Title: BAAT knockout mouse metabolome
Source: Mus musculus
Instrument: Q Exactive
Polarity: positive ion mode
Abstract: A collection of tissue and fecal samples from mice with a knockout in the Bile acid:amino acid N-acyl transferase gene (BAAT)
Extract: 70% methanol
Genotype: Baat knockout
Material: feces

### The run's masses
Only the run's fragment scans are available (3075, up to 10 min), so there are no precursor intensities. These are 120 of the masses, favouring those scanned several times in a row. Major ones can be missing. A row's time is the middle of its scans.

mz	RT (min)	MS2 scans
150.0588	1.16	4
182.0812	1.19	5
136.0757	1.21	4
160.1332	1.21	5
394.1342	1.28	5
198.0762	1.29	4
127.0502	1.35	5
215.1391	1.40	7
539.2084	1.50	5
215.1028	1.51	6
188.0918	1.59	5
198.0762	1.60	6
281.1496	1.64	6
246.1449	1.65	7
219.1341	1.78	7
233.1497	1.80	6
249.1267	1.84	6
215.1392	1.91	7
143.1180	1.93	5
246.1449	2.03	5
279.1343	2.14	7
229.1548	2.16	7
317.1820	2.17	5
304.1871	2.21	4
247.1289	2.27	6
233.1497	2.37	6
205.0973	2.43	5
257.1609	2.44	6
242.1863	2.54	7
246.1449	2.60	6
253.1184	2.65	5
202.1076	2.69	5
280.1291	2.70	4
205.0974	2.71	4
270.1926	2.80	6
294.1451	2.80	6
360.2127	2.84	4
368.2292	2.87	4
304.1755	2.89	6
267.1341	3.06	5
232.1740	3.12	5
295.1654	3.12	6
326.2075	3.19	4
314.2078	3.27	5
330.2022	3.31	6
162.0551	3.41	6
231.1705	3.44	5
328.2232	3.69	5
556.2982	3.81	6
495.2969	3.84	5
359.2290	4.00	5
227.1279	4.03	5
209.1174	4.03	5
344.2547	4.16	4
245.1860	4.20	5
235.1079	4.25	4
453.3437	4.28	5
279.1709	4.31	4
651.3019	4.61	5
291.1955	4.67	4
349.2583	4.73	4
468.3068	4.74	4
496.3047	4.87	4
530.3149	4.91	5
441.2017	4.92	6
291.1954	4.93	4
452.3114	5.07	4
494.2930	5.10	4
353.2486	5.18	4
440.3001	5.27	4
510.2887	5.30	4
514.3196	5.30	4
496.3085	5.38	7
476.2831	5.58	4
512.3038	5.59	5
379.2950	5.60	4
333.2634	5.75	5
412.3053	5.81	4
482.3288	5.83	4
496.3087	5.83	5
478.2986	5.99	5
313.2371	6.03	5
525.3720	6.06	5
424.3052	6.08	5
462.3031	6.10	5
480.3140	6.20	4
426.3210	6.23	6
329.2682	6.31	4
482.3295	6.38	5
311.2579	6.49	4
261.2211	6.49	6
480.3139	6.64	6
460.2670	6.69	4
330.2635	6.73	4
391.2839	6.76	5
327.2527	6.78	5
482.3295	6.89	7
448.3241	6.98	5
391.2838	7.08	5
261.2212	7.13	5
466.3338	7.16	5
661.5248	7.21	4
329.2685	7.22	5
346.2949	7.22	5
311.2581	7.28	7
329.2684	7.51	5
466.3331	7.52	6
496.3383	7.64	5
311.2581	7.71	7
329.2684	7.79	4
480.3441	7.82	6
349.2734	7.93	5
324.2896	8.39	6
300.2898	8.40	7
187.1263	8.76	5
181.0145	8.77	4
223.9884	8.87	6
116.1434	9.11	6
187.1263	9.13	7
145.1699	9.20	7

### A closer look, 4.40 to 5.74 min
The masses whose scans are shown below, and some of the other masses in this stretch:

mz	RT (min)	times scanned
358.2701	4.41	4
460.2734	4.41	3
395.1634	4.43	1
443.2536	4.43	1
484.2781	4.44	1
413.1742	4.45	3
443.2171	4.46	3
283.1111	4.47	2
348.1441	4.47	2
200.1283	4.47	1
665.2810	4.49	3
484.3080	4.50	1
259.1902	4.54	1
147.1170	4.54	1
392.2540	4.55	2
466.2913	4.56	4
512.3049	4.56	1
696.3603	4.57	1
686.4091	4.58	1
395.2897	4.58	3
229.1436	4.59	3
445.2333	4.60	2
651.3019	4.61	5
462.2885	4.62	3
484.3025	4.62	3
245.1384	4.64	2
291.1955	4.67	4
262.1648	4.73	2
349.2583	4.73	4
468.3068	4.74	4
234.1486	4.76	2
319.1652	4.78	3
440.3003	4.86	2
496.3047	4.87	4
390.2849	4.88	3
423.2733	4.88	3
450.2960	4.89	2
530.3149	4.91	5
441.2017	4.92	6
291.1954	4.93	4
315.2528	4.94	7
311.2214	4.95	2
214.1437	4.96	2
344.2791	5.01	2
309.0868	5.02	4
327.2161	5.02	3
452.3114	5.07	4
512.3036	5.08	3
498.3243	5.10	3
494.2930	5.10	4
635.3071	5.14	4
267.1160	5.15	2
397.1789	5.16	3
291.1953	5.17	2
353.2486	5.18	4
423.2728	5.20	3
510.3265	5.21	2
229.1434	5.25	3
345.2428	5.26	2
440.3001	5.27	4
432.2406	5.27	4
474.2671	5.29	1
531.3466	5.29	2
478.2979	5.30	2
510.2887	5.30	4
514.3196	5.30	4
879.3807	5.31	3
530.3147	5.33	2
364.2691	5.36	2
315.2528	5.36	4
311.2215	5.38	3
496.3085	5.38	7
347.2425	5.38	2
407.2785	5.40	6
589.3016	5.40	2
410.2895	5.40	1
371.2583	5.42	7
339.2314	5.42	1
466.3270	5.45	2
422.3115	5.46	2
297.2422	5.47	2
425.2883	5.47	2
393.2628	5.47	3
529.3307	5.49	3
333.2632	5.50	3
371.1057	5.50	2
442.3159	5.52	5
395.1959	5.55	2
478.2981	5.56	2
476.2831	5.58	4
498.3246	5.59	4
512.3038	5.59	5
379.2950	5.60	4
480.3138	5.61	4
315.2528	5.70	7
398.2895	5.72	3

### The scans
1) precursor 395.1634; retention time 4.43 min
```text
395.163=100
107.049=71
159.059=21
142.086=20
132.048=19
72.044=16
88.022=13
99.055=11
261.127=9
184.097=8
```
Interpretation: Best ion formula, uncertain: C19H27N2O5S+.
Chance of each structure for C19H28N2O6S [M+H-H2O]+: CC(C)(CO)C(O)C(=O)NCCC(=O)NCCSC(=O)Cc1ccc(O)cc1 (in silico), p=0.18 | something else, p=0.82
Peak assignments: m/z 395.163 C19H27N2O5S+ (precursor) | m/z 261.127 C11H21N2O3S+ | m/z 184.097 C9H14NO3+ | m/z 159.059 C6H11N2OS+ | m/z 142.086 C7H12NO2+ | m/z 132.048 C5H10NOS+ | m/z 107.049 C7H7O+ | m/z 99.055 C4H7N2O+ | m/z 88.022 C3H6NS+ | m/z 72.044 C3H6NO+

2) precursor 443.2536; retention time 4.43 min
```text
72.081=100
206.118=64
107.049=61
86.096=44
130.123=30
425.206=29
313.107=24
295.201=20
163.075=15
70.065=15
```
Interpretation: Tentative formulas, best first: C25H35N2O5+, score 0.46. By mass alone: 130.123 C7H16NO+, 107.049 C7H7O+, 86.096 C5H12N+, 72.081 C4H10N+, 70.065 C4H8N+.

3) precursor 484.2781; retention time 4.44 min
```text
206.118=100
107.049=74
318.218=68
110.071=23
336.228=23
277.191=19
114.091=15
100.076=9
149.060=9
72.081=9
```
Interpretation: [M+H]+ of C27H37N3O5; best candidate, uncertain: CC(=O)NCCCCN(CCCNC(=O)CCc1ccc(O)cc1)C(=O)CCc1ccc(O)cc1.
Chance of each structure for C27H37N3O5 [M+H]+: CC(=O)NCCCCN(CCCNC(=O)CCc1ccc(O)cc1)C(=O)CCc1ccc(O)cc1, p=0.64 | something else, p=0.36
Peak assignments: m/z 336.228 C18H30N3O3+ | m/z 318.218 C18H28N3O2+ | m/z 277.191 C16H25N2O2+ | m/z 206.118 C12H16NO2+ | m/z 149.060 C9H9O2+ | m/z 114.091 C6H12NO+ | m/z 110.071 C5H8N3+ | m/z 107.049 C7H7O+ | m/z 100.076 C5H10NO+ | m/z 72.081 C4H10N+

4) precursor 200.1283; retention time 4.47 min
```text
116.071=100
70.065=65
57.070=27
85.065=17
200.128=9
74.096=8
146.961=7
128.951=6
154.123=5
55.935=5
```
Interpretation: Likely formula C10H17NO3 ([M+H]+, ion C10H18NO3+). Class: Carboxylic acids and derivatives.
Chance of each structure for C10H17NO3 [M+H]+: 1-(3-methylbutanoyl)pyrrolidine-2-carboxylic acid, CC(C)CC(=O)N1CCCC1C(=O)O, p=0.23 | 1-(2-methylbutanoyl)pyrrolidine-2-carboxylic acid, CCC(C)C(=O)N1CCCC1C(=O)O, p=0.05 | 1-pentanoylpyrrolidine-2-carboxylic acid, CCCCC(=O)N1CCCC1C(=O)O (in silico), p=0.03 | something else, p=0.69
Peak assignments: m/z 200.128 C10H18NO3+ (precursor) | m/z 154.123 C9H16NO+ (CH2O2 lost) | m/z 116.071 C5H10NO2+ (C5H8O lost) | m/z 85.065 C5H9O+ | m/z 74.096 C4H12N+ | m/z 70.065 C4H8N+ | m/z 57.070 C4H9+

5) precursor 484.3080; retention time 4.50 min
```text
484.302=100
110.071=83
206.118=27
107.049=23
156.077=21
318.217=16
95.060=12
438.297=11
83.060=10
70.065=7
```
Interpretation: By mass alone: 156.077 C6H10N3O2+, 110.071 C5H8N3+, 107.049 C7H7O+, 95.060 C5H7N2+, 83.060 C4H7N2+, 70.065 C4H8N+.

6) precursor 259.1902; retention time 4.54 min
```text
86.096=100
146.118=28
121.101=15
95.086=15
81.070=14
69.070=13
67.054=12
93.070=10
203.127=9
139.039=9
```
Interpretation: By mass alone: 95.086 C7H11+, 86.096 C5H12N+, 81.070 C6H9+, 69.070 C5H9+, 67.054 C5H7+.

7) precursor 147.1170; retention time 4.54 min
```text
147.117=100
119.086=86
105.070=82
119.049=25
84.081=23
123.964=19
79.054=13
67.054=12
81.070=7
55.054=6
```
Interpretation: Precursor loses C2H4 to 119.086, C3H6 to 105.070, C5H8 to 79.054. By mass alone: 119.086 C9H11+, 105.070 C8H9+, 81.070 C6H9+, 79.054 C6H7+, 67.054 C5H7+, 55.054 C4H7+.

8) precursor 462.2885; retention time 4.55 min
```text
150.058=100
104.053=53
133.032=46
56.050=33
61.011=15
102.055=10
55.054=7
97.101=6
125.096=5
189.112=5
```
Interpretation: Best ion formula, uncertain: C23H44NO6S+.
Peak assignments: m/z 189.112 C9H17O4+ | m/z 150.058 C5H12NO2S+ | m/z 133.032 C5H9O2S+ | m/z 125.096 C8H13O+ | m/z 104.053 C4H10NS+ | m/z 102.055 C4H8NO2+ | m/z 97.101 C7H13+ | m/z 61.011 C2H5S+ | m/z 56.050 C3H6N+ | m/z 55.054 C4H7+

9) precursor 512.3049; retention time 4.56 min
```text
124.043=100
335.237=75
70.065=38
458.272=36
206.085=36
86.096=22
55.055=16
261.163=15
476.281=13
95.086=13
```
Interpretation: Best ion formula, uncertain: C27H46NO6S+. Class: Steroids and steroid derivatives.
Chance of each structure for C27H45NO6S [M+H]+: CC(CCC(=O)NCCS(C)(=O)=O)C1CCC2C3C(=O)CC4CC(O)CCC4(C)C3CC(O)C12C (in silico), p=0.21 | something else, p=0.79
Peak assignments: m/z 476.281 C27H42NO4S+ (2 H2O lost) | m/z 458.272 C27H40NO3S+ (3 H2O lost) | m/z 335.237 C24H31O+ | m/z 261.163 C20H21+ | m/z 206.085 C8H16NO3S+ | m/z 124.043 C3H10NO2S+ | m/z 95.086 C7H11+ | m/z 86.096 C5H12N+ | m/z 70.065 C4H8N+ | m/z 55.055 C4H7+

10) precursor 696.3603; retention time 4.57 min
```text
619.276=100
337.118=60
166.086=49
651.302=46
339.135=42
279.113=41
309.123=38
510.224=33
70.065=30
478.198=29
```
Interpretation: Precursor loses C2H7N to 651.302. By mass alone: 70.065 C4H8N+.

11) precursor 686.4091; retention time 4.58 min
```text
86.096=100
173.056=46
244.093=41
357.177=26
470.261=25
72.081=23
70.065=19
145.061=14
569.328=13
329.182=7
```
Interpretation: Likely formula C31H55N7O10 ([M+H]+, ion C31H56N7O10+).
Peak assignments: m/z 569.328 C26H45N6O8+ | m/z 470.261 C21H36N5O7+ | m/z 329.182 C14H25N4O5+ | m/z 244.093 C9H14N3O5+ | m/z 173.056 C6H9N2O4+ | m/z 145.061 C5H9N2O3+ | m/z 86.096 C5H12N+ | m/z 72.081 C4H10N+ | m/z 70.065 C4H8N+

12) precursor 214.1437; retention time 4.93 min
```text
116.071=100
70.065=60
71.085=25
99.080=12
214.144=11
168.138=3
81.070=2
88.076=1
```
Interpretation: Likely formula C11H19NO3 ([M+H]+, ion C11H20NO3+). Class: Carboxylic acids and derivatives.
Chance of each structure for C11H19NO3 [M+H]+: 1-(4-methylpentanoyl)pyrrolidine-2-carboxylic acid, CC(C)CCC(=O)N1CCCC1C(=O)O (in silico), p=0.11 | 1-hexanoylpyrrolidine-2-carboxylic acid, CCCCCC(=O)N1CCCC1C(=O)O, p=0.08 | something else, p=0.81
Peak assignments: m/z 214.144 C11H20NO3+ (precursor) | m/z 116.071 C5H10NO2+ (C6H10O lost) | m/z 99.080 C6H11O+ | m/z 71.085 C5H11+ | m/z 70.065 C4H8N+

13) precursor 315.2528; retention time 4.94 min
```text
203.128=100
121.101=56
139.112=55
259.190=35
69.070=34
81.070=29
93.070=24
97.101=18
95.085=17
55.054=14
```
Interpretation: Neutral formula C18H34O4 ([M+H]+); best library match Dibutyl sebacate, SMILES CCCCOC(=O)CCCCCCCCC(=O)OCCCC. Isomers are not excluded. (Lipids and lipid-like molecules / Fatty Acyls).
Peak assignments: m/z 259.190 C14H27O4+ (*OC(=O)CCCCCCCCC(=O)OCCCC) | m/z 203.128 C10H19O4+ | m/z 139.112 C9H15O+ | m/z 97.101 C7H13+ | m/z 95.085 C7H11+ | m/z 93.070 C7H9+ | m/z 81.070 C6H9+ | m/z 69.070 C5H9+ | m/z 55.054 C4H7+

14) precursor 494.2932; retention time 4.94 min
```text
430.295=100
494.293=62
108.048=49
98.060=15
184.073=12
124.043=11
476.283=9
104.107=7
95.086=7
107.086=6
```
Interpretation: Best ion formula, uncertain: C27H44NO5S+. Class: Steroids and steroid derivatives.
Peak assignments: m/z 494.293 C27H44NO5S+ (precursor) | m/z 476.283 C27H42NO4S+ (H2O lost) | m/z 430.295 C26H40NO4+ (CH4OS lost) | m/z 124.043 C3H10NO2S+ | m/z 108.048 C3H10NOS+ | m/z 107.086 C8H11+ | m/z 104.107 C5H14NO+ | m/z 98.060 C5H8NO+ | m/z 95.086 C7H11+

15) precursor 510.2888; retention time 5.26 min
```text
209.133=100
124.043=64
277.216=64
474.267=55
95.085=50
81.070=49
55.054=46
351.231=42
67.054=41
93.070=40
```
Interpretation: Likely formula C27H43NO6S ([M+H]+, ion C27H44NO6S+). Class: Steroids and steroid derivatives. This scan alone may not settle the call.
Chance of each structure for C27H43NO6S [M+H]+: CC(CCC(=O)NC(CS)C(=O)O)C1CCC2C3C(O)CC4CC(O)CCC4(C)C3CC(=O)C12C (in silico), p=0.13 | something else, p=0.87
Peak assignments: m/z 474.267 C27H40NO4S+ (2 H2O lost) | m/z 351.231 C24H31O2+ | m/z 277.216 C18H29O2+ | m/z 209.133 C16H17+ | m/z 124.043 C3H10NO2S+ | m/z 95.085 C7H11+ | m/z 93.070 C7H9+ | m/z 81.070 C6H9+ | m/z 67.054 C5H7+ | m/z 55.054 C4H7+

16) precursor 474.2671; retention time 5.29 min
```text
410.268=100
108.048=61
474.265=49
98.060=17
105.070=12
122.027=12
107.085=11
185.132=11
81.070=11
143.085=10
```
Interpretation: Precursor ion composition C27H40NO4S+; no structure assigned.
Peak assignments: m/z 474.265 C27H40NO4S+ (precursor) | m/z 410.268 C26H36NO3+ (CH4OS lost) | m/z 185.132 C14H17+ | m/z 143.085 C11H11+ | m/z 122.027 C3H8NO2S+ | m/z 108.048 C3H10NOS+ | m/z 107.085 C8H11+ | m/z 105.070 C8H9+ | m/z 98.060 C5H8NO+ | m/z 81.070 C6H9+

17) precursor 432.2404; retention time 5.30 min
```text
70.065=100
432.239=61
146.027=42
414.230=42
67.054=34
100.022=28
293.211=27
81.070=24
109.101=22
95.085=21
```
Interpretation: Best ion formula, uncertain: C21H38NO6S+. This scan alone may not settle the call.
Peak assignments: m/z 432.239 C21H38NO6S+ (precursor) | m/z 414.230 C21H36NO5S+ (H2O lost) | m/z 293.211 C18H29O3+ | m/z 146.027 C5H8NO2S+ | m/z 109.101 C8H13+ | m/z 100.022 C4H6NS+ | m/z 95.085 C7H11+ | m/z 81.070 C6H9+ | m/z 70.065 C4H8N+ | m/z 67.054 C5H7+

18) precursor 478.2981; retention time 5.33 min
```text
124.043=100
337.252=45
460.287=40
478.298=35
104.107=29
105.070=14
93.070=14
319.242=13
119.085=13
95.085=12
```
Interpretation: Best ion formula, uncertain: C27H44NO4S+. This scan alone may not settle the call.
Peak assignments: m/z 478.298 C27H44NO4S+ (precursor) | m/z 460.287 C27H42NO3S+ (H2O lost) | m/z 337.252 C24H33O+ | m/z 319.242 C24H31+ | m/z 124.043 C3H10NO2S+ | m/z 119.085 C9H11+ | m/z 105.070 C8H9+ | m/z 104.107 C5H14NO+ | m/z 95.085 C7H11+ | m/z 93.070 C7H9+

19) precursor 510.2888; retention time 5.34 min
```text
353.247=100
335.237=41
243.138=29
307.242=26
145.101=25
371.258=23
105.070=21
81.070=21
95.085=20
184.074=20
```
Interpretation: Likely formula C27H43NO6S ([M+H]+, ion C27H44NO6S+). Class: Steroids and steroid derivatives.
Chance of each structure for C27H43NO6S [M+H]+: CC(CCC(=O)NC(CS)C(=O)O)C1CCC2C3C(O)CC4CC(O)CCC4(C)C3CC(=O)C12C (in silico), p=0.17 | something else, p=0.83
Peak assignments: m/z 371.258 C24H35O3+ | m/z 353.247 C24H33O2+ | m/z 335.237 C24H31O+ | m/z 307.242 C23H31+ | m/z 243.138 C16H19O2+ | m/z 145.101 C11H13+ | m/z 105.070 C8H9+ | m/z 95.085 C7H11+ | m/z 81.070 C6H9+

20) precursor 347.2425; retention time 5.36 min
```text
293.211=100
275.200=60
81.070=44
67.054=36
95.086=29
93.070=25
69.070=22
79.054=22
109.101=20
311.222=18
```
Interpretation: Likely formula C18H34O6 ([M+H]+, ion C18H35O6+). Class: Fatty Acyls.
Peak assignments: m/z 311.222 C18H31O4+ (2 H2O lost) | m/z 293.211 C18H29O3+ (3 H2O lost) | m/z 275.200 C18H27O2+ | m/z 109.101 C8H13+ | m/z 95.086 C7H11+ | m/z 93.070 C7H9+ | m/z 81.070 C6H9+ | m/z 79.054 C6H7+ | m/z 69.070 C5H9+ | m/z 67.054 C5H7+

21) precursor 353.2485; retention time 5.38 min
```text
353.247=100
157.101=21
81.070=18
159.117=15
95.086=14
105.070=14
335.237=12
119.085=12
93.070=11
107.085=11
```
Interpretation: Best ion formula, uncertain: C24H33O2+. Class: Steroids and steroid derivatives.
Peak assignments: m/z 353.247 C24H33O2+ (precursor) | m/z 335.237 C24H31O+ (H2O lost) | m/z 159.117 C12H15+ | m/z 157.101 C12H13+ | m/z 119.085 C9H11+ | m/z 107.085 C8H11+ | m/z 105.070 C8H9+ | m/z 95.086 C7H11+ | m/z 93.070 C7H9+ | m/z 81.070 C6H9+

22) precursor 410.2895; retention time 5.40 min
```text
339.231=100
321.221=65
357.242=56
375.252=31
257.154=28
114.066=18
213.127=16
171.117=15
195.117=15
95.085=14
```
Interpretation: Best ion formula, uncertain: C23H40NO5+. Class: Steroids and steroid derivatives.
Chance of each structure for C23H36O5 [M+NH4]+: CC(CC(=O)O)C1CCC2C3C(=O)CC4CC(O)CCC4(C)C3CC(O)C12C, p=0.37 | 20,22-dihydrodigoxigenin, CC12CCC(O)CC1CCC1C2CC(O)C2(C)C(C3COC(=O)C3)CCC12O, p=0.12 | CC12CCC(=O)CC1CC(O)C1C2CC(O)C2(C)C(CCCC(=O)O)CCC12, p=0.05 | CC(CCC(=O)O)C1CCC2C3C(O)CC4CC(O)CCC4(C)C3CC3OC312, p=0.05 | something else, p=0.41
Peak assignments: m/z 375.252 C23H35O4+ (H2O + NH3 lost) | m/z 357.242 C23H33O3+ (2 H2O + NH3 lost) | m/z 339.231 C23H31O2+ | m/z 321.221 C23H29O+ | m/z 213.127 C15H17O+ | m/z 195.117 C15H15+ | m/z 171.117 C13H15+ | m/z 95.085 C7H11+

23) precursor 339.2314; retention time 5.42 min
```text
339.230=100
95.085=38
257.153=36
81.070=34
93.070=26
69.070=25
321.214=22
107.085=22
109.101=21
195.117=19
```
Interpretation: The ion is C23H31O2+.
Chance of each structure for C23H34O4 [M+H-2H2O]+: Calcitroate, C=C1C(=CC=C2CCCC3(C)C2CCC3C(C)CC(=O)O)CC(O)CC1O, p=0.11 | CC(CC(=O)O)C1CCC2C3C(=O)CC4CC(=O)CCC4(C)C3CCC12C, p=0.07 | CC12CCCCC1CC(=O)C1C2CC(=O)C2(C)C(CCCC(=O)O)CCC12, p=0.05 | Digitoxigenin, CC12CCC(O)CC1CCC1C2CCC2(C)C(C3=CC(=O)OC3)CCC12O, p=0.05 | something else, p=0.72
Peak assignments: m/z 339.230 C23H31O2+ (precursor) | m/z 257.153 C17H21O2+ (C6H10 lost) | m/z 195.117 C15H15+ | m/z 109.101 C8H13+ | m/z 107.085 C8H11+ | m/z 95.085 C7H11+ | m/z 93.070 C7H9+ | m/z 81.070 C6H9+ | m/z 69.070 C5H9+

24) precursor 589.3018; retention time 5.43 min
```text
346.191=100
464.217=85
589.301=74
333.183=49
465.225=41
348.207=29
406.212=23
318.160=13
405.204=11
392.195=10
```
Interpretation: Likely formula C33H40N4O6 ([M+H]+, ion C33H41N4O6+). Class: Tetrapyrroles and derivatives.
Chance of each structure for C33H40N4O6 [M+H]+: CC=C1C(=CC2=NC(=Cc3[nH]c(CC4NC(=O)C(CC)=C4C)c(C)c3CCC(=O)O)C(CCC(=O)O)=C2C)NC(=O)C1C (in silico), p=0.10 | something else, p=0.90
Peak assignments: m/z 589.301 C33H41N4O6+ (precursor) | m/z 464.217 C26H30N3O5+ | m/z 406.212 C24H28N3O3+ | m/z 405.204 C21H29N2O6+ | m/z 392.195 C23H26N3O3+ | m/z 348.207 C22H26N3O+ | m/z 346.191 C22H24N3O+ | m/z 333.183 C21H23N3O+• | m/z 318.160 C20H20N3O+

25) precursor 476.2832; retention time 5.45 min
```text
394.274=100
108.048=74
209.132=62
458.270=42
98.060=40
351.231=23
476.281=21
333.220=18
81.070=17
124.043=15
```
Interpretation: Best ion formula, uncertain: C27H42NO4S+.
Chance of each structure for C27H43NO5S [M+H-H2O]+: CC(CCC(=O)NCCS(C)=O)C1CCC2C3C(O)CC4=CC(=O)CCC4(C)C3CC(O)C12C (in silico), p=0.16 | something else, p=0.84
Peak assignments: m/z 476.281 C27H42NO4S+ (precursor) | m/z 458.270 C27H40NO3S+ (H2O lost) | m/z 394.274 C26H36NO2+ | m/z 351.231 C24H31O2+ | m/z 333.220 C24H29O+ | m/z 209.132 C16H17+ | m/z 124.043 C3H10NO2S+ | m/z 108.048 C3H10NOS+ | m/z 98.060 C5H8NO+ | m/z 81.070 C6H9+

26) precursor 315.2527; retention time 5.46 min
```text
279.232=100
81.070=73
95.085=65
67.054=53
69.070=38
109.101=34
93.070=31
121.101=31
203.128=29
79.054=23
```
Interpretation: A weak lead: FA 18:1;O2, C18H34O4, [M+H]+.
Peak assignments: m/z 279.232 C18H31O2+ (2 H2O lost) | m/z 203.128 C10H19O4+ | m/z 109.101 C8H13+ | m/z 95.085 C7H11+ | m/z 93.070 C7H9+ | m/z 81.070 C6H9+ | m/z 79.054 C6H7+ | m/z 69.070 C5H9+ | m/z 67.054 C5H7+

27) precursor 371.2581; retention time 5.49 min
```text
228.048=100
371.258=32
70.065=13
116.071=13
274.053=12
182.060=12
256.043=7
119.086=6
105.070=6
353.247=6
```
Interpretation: By mass alone: 119.086 C9H11+, 116.071 C5H10NO2+, 105.070 C8H9+, 70.065 C4H8N+.

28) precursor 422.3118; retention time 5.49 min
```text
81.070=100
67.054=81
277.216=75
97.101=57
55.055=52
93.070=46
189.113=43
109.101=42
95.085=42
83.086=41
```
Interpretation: Probably MG 18:1;O3, C21H40O7, as [M+NH4]+.
Peak assignments: m/z 277.216 C18H29O2+ | m/z 189.113 C9H17O4+ | m/z 109.101 C8H13+ | m/z 97.101 C7H13+ | m/z 95.085 C7H11+ | m/z 93.070 C7H9+ | m/z 83.086 C6H11+ | m/z 81.070 C6H9+ | m/z 67.054 C5H7+ | m/z 55.055 C4H7+

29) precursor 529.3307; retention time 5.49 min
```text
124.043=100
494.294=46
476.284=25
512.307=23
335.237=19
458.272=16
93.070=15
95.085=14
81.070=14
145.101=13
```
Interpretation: Likely formula C27H45NO6S ([M+NH4]+, ion C27H49N2O6S+). Class: Steroids and steroid derivatives.
Chance of each structure for C27H45NO6S [M+NH4]+: CC(CCC(=O)NCCS(C)(=O)=O)C1CCC2C3C(=O)C(O)C4CC(O)CCC4(C)C3CCC12C (in silico), p=0.12 | something else, p=0.88
Peak assignments: m/z 494.294 C27H44NO5S+ (H2O + NH3 lost) | m/z 476.284 C27H42NO4S+ (2 H2O + NH3 lost) | m/z 458.272 C27H40NO3S+ | m/z 145.101 C11H13+ | m/z 124.043 C3H10NO2S+ | m/z 95.085 C7H11+ | m/z 93.070 C7H9+ | m/z 81.070 C6H9+

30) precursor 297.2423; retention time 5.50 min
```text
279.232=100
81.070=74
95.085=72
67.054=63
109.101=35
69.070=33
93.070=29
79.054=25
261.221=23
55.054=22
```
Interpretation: Precursor loses H2O to 279.232, 2 H2O to 261.221. By mass alone: 109.101 C8H13+, 95.085 C7H11+, 93.070 C7H9+, 81.070 C6H9+, 79.054 C6H7+, 69.070 C5H9+, 67.054 C5H7+, 55.054 C4H7+.

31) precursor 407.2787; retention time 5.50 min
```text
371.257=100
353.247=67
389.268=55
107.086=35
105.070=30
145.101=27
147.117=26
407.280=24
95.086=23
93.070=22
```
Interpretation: Likely formula C24H38O5 ([M+H]+, ion C24H39O5+). Class: Steroids and steroid derivatives.
Chance of each structure for C24H38O5 [M+H]+: CC(CCC(=O)O)C1CCC2C3C(=O)C(O)C4CC(O)CCC4(C)C3CCC12C, p=0.05 | 3alpha,12beta-Dihydroxy-11-oxo-5beta-cholan-24-oic Acid, CC(CCC(=O)O)C1CCC2C3CCC4CC(O)CCC4(C)C3C(=O)C(O)C12C, p=0.04 | CC(CCC(=O)O)C1CCC2C3C(=O)CC4CC(O)CCC4(C)C3C(O)CC12C, p=0.03 | CC12CCC(O)CC1C(=O)CC1C2CCC2(C)C(C(CO)CCC(=O)O)CCC12 (in silico), p=0.03 | something else, p=0.85
Peak assignments: m/z 407.280 C24H39O5+ (precursor) | m/z 389.268 C24H37O4+ (H2O lost) | m/z 371.257 C24H35O3+ (2 H2O lost) | m/z 353.247 C24H33O2+ (3 H2O lost) | m/z 147.117 C11H15+ | m/z 145.101 C11H13+ | m/z 107.086 C8H11+ | m/z 105.070 C8H9+ | m/z 95.086 C7H11+ | m/z 93.070 C7H9+

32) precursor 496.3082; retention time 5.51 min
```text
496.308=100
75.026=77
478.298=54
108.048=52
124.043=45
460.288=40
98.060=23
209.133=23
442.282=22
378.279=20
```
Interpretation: Best ion formula, uncertain: C27H46NO5S+. Class: Steroids and steroid derivatives.
Chance of each structure for C27H45NO5S [M+H]+: CC(CCC(=O)NCCS(C)=O)C1CCC2C3C(=O)CC4CC(O)CCC4(C)C3CC(O)C12C, p=0.32 | something else, p=0.68
Peak assignments: m/z 496.308 C27H46NO5S+ (precursor) | m/z 478.298 C27H44NO4S+ (H2O lost) | m/z 460.288 C27H42NO3S+ (2 H2O lost) | m/z 378.279 C26H36NO+ | m/z 209.133 C16H17+ | m/z 124.043 C3H10NO2S+ | m/z 108.048 C3H10NOS+ | m/z 98.060 C5H8NO+ | m/z 75.026 C3H7S+

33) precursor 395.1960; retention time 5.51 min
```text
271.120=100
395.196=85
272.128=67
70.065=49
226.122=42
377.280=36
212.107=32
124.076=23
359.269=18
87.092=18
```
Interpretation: Likely formula C23H26N2O4 ([M+H]+, ion C23H27N2O4+). This scan alone may not settle the call.
Chance of each structure for C23H26N2O4 [M+H]+: COc1cc(C=CC(=O)N(CCCCN)C(=O)C=Cc2ccccc2)ccc1O (in silico), p=0.08 | COc1cc(C=CC(O)=NCCCCNC(=O)C=Cc2ccccc2)ccc1O (in silico), p=0.04 | something else, p=0.88
Peak assignments: m/z 395.196 C23H27N2O4+ (precursor) | m/z 272.128 C16H18NO3+ | m/z 271.120 C16H17NO3+• | m/z 226.122 C15H16NO+ | m/z 212.107 C14H14NO+ | m/z 124.076 C7H10NO+ | m/z 87.092 C4H11N2+ | m/z 70.065 C4H8N+

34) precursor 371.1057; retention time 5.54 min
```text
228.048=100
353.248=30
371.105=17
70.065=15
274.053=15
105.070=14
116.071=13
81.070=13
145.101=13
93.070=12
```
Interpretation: Best ion formula, uncertain: C19H19N2O4S+. Class: Carboxylic acids and derivatives.
Peak assignments: m/z 371.105 C19H19N2O4S+ (precursor) | m/z 274.053 C14H12NO3S+ (C5H7NO lost) | m/z 228.048 C13H10NOS+ | m/z 145.101 C11H13+ | m/z 116.071 C5H10NO2+ | m/z 105.070 C8H9+ | m/z 93.070 C7H9+ | m/z 81.070 C6H9+ | m/z 70.065 C4H8N+

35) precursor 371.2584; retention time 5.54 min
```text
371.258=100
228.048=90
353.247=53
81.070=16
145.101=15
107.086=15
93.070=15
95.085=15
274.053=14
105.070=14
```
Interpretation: Precursor loses H2O to 353.247. By mass alone: 145.101 C11H13+, 107.086 C8H11+, 105.070 C8H9+, 95.085 C7H11+, 93.070 C7H9+, 81.070 C6H9+.

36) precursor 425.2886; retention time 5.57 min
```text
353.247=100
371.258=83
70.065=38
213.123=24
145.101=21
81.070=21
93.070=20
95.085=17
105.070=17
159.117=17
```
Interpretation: Precursor loses 3 H2O to 371.258. By mass alone: 159.117 C12H15+, 145.101 C11H13+, 105.070 C8H9+, 95.085 C7H11+, 93.070 C7H9+, 81.070 C6H9+, 70.065 C4H8N+.

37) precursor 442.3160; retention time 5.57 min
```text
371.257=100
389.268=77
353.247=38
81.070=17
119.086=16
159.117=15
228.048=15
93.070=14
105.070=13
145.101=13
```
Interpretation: [M+NH4]+ of C24H40O6; a weak lead is alpha-Phocaecholic acid, CC(CC(O)C(=O)O)C1CCC2C3C(O)CC4CC(O)CCC4(C)C3CC(O)C12C or something close to it. Class: Steroids and steroid derivatives.
Chance of each structure for C24H40O6 [M+NH4]+: alpha-Phocaecholic acid, CC(CC(O)C(=O)O)C1CCC2C3C(O)CC4CC(O)CCC4(C)C3CC(O)C12C, p=0.30 | CC(CC(O)C(=O)O)C1CC(O)C2C3C(O)CC4CC(O)CCC4(C)C3CCC12C, p=0.11 | 1b,3a,7b-Trihydroxy-5b-cholanoic acid, CC12CCC3C(C(O)CC4CC(O)CC(O)C43C)C1CCC2C(O)CCCC(=O)O, p=0.08 | CC(CCC(=O)O)C1CCC2C3C(O)CC4CC(O)CCC4(CO)C3CC(O)C12C, p=0.04 | CC(CCC(=O)O)C1(O)CCC2C3C(O)CC4CC(O)CCC4(C)C3CC(O)C21C, p=0.03 | something else, p=0.44
Peak assignments: m/z 389.268 C24H37O4+ (2 H2O + NH3 lost) | m/z 371.257 C24H35O3+ | m/z 353.247 C24H33O2+ | m/z 159.117 C12H15+ | m/z 145.101 C11H13+ | m/z 119.086 C9H11+ | m/z 105.070 C8H9+ | m/z 93.070 C7H9+ | m/z 81.070 C6H9+

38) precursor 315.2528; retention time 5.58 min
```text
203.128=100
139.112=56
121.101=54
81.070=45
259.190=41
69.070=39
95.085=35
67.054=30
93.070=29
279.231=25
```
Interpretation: [M+H]+ of C18H34O4, probably Dibutyl sebacate, CCCCOC(=O)CCCCCCCCC(=O)OCCCC. Class: Fatty Acyls.
Chance of each structure for C18H34O4 [M+H]+: Dibutyl sebacate, CCCCOC(=O)CCCCCCCCC(=O)OCCCC, p=0.85 | something else, p=0.15
Peak assignments: m/z 279.231 C18H31O2+ (2 H2O lost) | m/z 259.190 C14H27O4+ (*OC(=O)CCCCCCCCC(=O)OCCCC) | m/z 203.128 C10H19O4+ | m/z 139.112 C9H15O+ | m/z 95.085 C7H11+ | m/z 93.070 C7H9+ | m/z 81.070 C6H9+ | m/z 69.070 C5H9+ | m/z 67.054 C5H7+

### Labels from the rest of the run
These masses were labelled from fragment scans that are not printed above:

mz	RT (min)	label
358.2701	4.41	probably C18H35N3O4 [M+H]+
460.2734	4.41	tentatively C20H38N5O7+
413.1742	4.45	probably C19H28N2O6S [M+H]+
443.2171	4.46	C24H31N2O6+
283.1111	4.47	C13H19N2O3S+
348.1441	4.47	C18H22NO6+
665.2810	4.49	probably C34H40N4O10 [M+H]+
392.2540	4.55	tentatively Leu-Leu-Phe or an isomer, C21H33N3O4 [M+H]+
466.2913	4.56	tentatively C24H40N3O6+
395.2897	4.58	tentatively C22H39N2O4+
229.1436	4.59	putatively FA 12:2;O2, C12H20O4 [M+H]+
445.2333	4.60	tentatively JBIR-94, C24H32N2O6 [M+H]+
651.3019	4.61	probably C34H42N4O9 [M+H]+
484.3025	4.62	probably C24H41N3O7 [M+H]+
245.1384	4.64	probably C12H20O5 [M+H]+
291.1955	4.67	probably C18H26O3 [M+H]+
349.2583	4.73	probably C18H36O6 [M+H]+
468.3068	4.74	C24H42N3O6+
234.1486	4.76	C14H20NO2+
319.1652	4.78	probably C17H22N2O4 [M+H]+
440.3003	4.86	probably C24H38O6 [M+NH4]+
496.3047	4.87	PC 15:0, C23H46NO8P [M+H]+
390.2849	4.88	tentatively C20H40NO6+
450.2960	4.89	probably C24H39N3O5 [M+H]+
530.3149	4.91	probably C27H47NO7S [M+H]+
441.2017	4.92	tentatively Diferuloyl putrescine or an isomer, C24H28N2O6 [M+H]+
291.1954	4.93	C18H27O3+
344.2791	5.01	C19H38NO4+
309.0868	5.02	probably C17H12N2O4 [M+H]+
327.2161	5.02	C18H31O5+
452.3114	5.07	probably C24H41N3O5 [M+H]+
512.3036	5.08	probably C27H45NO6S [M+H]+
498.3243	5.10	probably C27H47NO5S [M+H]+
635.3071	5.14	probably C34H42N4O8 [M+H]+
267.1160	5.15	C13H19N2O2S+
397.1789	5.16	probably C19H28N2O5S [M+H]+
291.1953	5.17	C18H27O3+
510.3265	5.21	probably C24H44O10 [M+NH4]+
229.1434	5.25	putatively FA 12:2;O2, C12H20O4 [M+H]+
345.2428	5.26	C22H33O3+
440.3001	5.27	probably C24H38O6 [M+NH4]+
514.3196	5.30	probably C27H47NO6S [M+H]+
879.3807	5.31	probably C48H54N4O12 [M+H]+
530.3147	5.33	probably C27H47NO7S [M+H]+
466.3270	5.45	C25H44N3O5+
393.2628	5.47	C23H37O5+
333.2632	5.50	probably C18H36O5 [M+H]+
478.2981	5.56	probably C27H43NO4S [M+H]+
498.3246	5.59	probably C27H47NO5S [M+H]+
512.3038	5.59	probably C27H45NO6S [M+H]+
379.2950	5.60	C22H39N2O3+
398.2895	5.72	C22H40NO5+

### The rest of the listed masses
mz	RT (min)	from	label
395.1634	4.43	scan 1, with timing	probably [M+H-H2O]+ of the molecule that gives 413.1742 (C19H28N2O6S)
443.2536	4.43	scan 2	not assigned
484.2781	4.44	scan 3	tentatively CC(=O)NCCCCN(CCCNC(=O)CCc1ccc(O)cc1)C(=O)CCc1ccc(O)cc1, C27H37N3O5 [M+H]+
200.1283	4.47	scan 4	probably C10H17NO3 [M+H]+
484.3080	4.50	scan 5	not assigned
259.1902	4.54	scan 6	not assigned
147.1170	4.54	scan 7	not assigned
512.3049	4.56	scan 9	tentatively C27H46NO6S+
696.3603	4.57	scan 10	not assigned
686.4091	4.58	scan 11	probably C31H55N7O10 [M+H]+
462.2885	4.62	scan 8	tentatively C23H44NO6S+
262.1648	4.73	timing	probably [M+NH4]+ of the molecule that gives 245.1384 (C12H20O5)
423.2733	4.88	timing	probably [M+H]+ of the molecule that gives 440.3003 (C24H38O6)
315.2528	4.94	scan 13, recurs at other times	putatively Dibutyl sebacate, C18H34O4 [M+H]+, usually a lab contaminant (perhaps background, or a peak's tail)
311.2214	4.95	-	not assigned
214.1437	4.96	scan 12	probably C11H19NO3 [M+H]+
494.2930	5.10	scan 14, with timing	probably [M+H-H2O]+ of the molecule that gives 512.3036 (C27H45NO6S)
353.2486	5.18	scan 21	tentatively C24H33O2+
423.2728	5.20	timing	probably [M+H]+ of the molecule that gives 440.3001 (C24H38O6)
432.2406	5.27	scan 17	tentatively C21H38NO6S+
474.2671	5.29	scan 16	C27H40NO4S+
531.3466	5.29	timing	probably [M+NH4]+ of the molecule that gives 514.3196 (C27H47NO6S)
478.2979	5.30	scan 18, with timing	probably [M+H-2H2O]+ of the molecule that gives 514.3196 (C27H47NO6S)
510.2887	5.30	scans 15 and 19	probably C27H43NO6S [M+H]+
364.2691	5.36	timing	probably [M+NH4]+ of the molecule that gives 347.2425 (C18H34O6)
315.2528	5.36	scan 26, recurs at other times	tentatively FA 18:1;O2, C18H34O4 [M+H]+ (perhaps background, or a peak's tail)
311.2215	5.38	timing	probably [M+H-2H2O]+ of the molecule that gives 347.2425 (C18H34O6)
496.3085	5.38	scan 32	tentatively C27H46NO5S+
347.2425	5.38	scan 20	probably C18H34O6 [M+H]+
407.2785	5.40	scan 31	probably C24H38O5 [M+H]+
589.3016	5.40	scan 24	probably C33H40N4O6 [M+H]+
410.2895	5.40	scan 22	tentatively C23H40NO5+
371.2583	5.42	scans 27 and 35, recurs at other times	not assigned (perhaps background, or a peak's tail)
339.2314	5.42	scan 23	C23H31O2+
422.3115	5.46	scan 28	likely MG 18:1;O3, C21H40O7 [M+NH4]+
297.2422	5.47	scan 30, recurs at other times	not assigned (perhaps background, or a peak's tail)
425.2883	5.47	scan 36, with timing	probably [M+H]+ of the molecule that gives 442.3159 (tentatively alpha-Phocaecholic acid or an isomer)
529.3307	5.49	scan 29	probably C27H45NO6S [M+NH4]+
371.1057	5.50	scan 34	tentatively C19H19N2O4S+
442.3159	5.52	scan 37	tentatively alpha-Phocaecholic acid or an isomer, C24H40O6 [M+NH4]+
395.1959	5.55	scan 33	probably C23H26N2O4 [M+H]+
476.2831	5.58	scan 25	tentatively C27H42NO4S+
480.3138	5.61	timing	probably [M+H-H2O]+ of the molecule that gives 498.3246 (C27H47NO5S)
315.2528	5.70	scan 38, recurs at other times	likely Dibutyl sebacate, C18H34O4 [M+H]+, usually a lab contaminant (perhaps background, or a peak's tail)

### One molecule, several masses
- At 4.45 min, 2 masses probably come from one molecule, C19H28N2O6S: 413.1742 [M+H]+ and 395.1634 [M+H-H2O]+.
- At 4.64 min, 2 masses probably come from one molecule, C12H20O5: 245.1384 [M+H]+ and 262.1648 [M+NH4]+.
- At 4.86 min, 2 masses probably come from one molecule, C24H38O6: 440.3003 [M+NH4]+ and 423.2733 [M+H]+.
- At 5.08 min, 2 masses probably come from one molecule, C27H45NO6S: 512.3036 [M+H]+ and 494.2930 [M+H-H2O]+.
- At 5.27 min, 2 masses probably come from one molecule, C24H38O6: 440.3001 [M+NH4]+ and 423.2728 [M+H]+.
- At 5.30 min, 3 masses probably come from one molecule, C27H47NO6S: 514.3196 [M+H]+, 531.3466 [M+NH4]+ and 478.2979 [M+H-2H2O]+.
- At 5.38 min, 3 masses probably come from one molecule, C18H34O6: 347.2425 [M+H]+, 364.2691 [M+NH4]+ and 311.2215 [M+H-2H2O]+.
- At 5.52 min, 2 masses probably come from one molecule, tentatively alpha-Phocaecholic acid or an isomer (C24H40O6): 442.3159 [M+NH4]+ and 425.2883 [M+H]+.
- At 5.59 min, 2 masses probably come from one molecule, C27H47NO5S: 498.3246 [M+H]+ and 480.3138 [M+H-H2O]+.